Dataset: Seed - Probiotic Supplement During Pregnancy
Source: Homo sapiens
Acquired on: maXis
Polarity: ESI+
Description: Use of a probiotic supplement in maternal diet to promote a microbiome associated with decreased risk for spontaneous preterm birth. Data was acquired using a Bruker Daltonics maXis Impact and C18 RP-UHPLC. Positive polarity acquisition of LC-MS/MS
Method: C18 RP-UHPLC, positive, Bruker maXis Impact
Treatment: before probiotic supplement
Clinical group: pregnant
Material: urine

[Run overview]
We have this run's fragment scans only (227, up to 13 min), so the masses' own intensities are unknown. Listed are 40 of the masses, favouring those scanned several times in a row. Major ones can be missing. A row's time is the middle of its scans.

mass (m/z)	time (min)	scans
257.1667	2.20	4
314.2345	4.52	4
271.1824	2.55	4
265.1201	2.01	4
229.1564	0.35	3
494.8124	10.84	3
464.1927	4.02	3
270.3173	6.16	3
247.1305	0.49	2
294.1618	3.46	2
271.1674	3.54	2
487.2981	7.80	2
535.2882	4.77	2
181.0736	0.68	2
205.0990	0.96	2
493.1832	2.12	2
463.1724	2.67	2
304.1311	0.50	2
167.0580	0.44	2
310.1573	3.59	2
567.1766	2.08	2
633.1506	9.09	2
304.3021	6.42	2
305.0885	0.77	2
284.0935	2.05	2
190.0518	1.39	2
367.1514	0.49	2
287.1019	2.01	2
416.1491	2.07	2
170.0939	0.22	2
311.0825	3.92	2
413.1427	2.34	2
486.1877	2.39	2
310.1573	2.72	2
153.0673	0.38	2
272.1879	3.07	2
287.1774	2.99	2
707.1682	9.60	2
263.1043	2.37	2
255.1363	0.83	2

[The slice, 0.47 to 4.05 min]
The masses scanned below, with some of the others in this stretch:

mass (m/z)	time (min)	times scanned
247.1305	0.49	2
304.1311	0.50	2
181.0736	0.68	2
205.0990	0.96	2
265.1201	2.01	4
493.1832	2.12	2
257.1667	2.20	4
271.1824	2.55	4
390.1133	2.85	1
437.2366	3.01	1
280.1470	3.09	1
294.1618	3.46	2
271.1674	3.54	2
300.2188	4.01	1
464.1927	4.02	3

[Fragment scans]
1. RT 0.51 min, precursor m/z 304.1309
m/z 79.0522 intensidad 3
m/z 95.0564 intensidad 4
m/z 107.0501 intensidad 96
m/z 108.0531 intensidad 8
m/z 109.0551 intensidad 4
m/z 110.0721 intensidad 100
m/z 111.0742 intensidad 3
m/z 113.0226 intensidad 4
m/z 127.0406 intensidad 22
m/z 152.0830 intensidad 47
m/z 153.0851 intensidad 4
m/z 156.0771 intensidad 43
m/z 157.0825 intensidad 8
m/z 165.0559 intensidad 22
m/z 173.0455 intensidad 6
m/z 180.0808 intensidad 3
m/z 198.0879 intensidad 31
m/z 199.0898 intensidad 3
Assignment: C15H18N3O4+; most likely C15H17N3O4 as [M+H]+. No structure assigned. Confidence 0.90. Likely class: Carboxylic acids and derivatives.
Fragment ions:
- 107.0501: C7H7O+
- 110.0721: C5H8N3+
- 127.0406: C6H7O3+
- 152.0830: C7H10N3O+
- 156.0771: C6H10N3O2+
- 165.0559: C9H9O3+
- 198.0879: C8H12N3O3+

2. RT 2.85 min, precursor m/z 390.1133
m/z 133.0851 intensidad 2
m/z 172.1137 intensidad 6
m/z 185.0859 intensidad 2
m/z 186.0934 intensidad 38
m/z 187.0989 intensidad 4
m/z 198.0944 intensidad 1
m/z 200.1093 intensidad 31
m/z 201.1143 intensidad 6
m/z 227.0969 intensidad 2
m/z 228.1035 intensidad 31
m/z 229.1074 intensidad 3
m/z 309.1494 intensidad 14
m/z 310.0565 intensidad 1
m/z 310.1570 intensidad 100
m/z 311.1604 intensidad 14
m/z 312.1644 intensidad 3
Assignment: C18H20N3O5S+; most likely C18H19N3O5S as [M+H]+. No structure assigned. Confidence 0.80. Likely class: Indoles and derivatives.
Possible structures for C18H19N3O5S [M+H]+ (probability):
- 0.46 Cc1nccn1CC1CCc2c(c3cccc(OS(=O)(=O)O)c3n2C)C1=O
- 0.13 Cc1nccn1CC1CCc2c(c3ccc(OS(=O)(=O)O)cc3n2C)C1=O
- 0.41 not listed
Fragment ions:
- 172.1137: C12H14N+
- 186.0934: C12H12NO+
- 200.1093: C13H14NO+
- 310.1570: C18H20N3O2+ (loss of SO3)

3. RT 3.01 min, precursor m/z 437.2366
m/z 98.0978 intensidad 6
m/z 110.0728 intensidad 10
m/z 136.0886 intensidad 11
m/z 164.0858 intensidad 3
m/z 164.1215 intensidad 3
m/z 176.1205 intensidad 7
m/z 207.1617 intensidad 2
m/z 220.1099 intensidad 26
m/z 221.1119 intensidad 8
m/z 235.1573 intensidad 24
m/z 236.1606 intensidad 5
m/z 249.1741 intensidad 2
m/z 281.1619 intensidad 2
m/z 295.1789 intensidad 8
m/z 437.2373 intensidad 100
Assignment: Tentatively Nonaethylene glycol, OCCOCCOCCOCCOCCOCCOCCOCCOCCO (C18H38O10, [M+Na]+). Another ion of the same compound would help confirm this. Confidence 0.55.
Fragment ions:
- 207.1617: C10H23O4+
- 235.1573: C11H23O5+
- 281.1619: C12H25O7+
- 295.1789: C13H27O7+
- 437.2373: C18H38NaO10+ precursor

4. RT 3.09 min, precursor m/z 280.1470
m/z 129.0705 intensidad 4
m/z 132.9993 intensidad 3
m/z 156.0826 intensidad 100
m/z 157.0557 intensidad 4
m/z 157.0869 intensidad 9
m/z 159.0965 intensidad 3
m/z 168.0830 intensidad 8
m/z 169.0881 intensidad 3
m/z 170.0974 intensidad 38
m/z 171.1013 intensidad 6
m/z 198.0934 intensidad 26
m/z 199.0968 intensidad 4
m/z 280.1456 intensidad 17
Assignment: [M+H]+ of C17H17N3O, probably Cc1nccn1CC1CCc2[nH]c3ccccc3c2C1=O. Confidence 0.72. Likely class: Indoles and derivatives.
Possible structures for C17H17N3O [M+H]+ (probability):
- 0.72 Cc1nccn1CC1CCc2[nH]c3ccccc3c2C1=O
- 0.04 Cc1nccn1CC1Cc2c(c3ccccc3n2C)C1=O
- 0.24 not listed
Fragment ions:
- 156.0826: C11H10N+
- 168.0830: C12H10N+
- 170.0974: C12H12N+
- 198.0934: C13H12NO+ (loss of C4H6N2)
- 280.1456: C17H18N3O+ precursor

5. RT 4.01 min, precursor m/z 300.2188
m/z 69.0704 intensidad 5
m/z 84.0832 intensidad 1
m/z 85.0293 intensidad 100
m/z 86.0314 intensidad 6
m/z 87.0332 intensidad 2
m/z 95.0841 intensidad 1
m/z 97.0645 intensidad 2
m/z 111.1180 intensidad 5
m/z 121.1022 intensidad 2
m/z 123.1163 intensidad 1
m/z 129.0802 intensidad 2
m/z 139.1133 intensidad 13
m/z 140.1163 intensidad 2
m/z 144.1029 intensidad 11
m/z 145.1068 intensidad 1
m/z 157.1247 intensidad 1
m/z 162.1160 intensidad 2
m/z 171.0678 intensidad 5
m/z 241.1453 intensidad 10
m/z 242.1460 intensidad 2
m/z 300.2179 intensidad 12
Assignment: acylcarnitine; CAR 9:1; C16H29NO4; [M+H]+. Double-bond position and branching are not determined.
Fragment ions:
- 69.0704: C5H9+
- 85.0293: C4H5O2+
- 111.1180: C8H15+
- 139.1133: C9H15O+
- 144.1029: C7H14NO2+
- 171.0678: C8H11O4+
- 241.1453: C13H21O4+ (loss of C3H9N)
- 300.2179: C16H30NO4+ precursor

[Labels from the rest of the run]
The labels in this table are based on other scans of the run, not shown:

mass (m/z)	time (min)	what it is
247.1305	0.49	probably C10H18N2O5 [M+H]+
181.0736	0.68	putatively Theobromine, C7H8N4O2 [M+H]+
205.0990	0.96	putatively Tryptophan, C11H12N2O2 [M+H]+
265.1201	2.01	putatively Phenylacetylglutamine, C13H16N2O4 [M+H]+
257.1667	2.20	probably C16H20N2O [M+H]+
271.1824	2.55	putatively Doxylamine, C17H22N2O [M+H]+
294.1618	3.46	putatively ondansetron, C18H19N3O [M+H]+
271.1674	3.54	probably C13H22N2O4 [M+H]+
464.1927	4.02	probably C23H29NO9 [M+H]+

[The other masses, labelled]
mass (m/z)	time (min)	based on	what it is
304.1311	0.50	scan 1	probably C15H17N3O4 [M+H]+
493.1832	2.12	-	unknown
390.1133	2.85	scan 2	probably C18H19N3O5S [M+H]+
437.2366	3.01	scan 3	tentatively Nonaethylene glycol, C18H38O10 [M+Na]+, usually a lab contaminant
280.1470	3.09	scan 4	likely Cc1nccn1CC1CCc2[nH]c3ccccc3c2C1=O, C17H17N3O [M+H]+
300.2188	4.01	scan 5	CAR 9:1, C16H29NO4 [M+H]+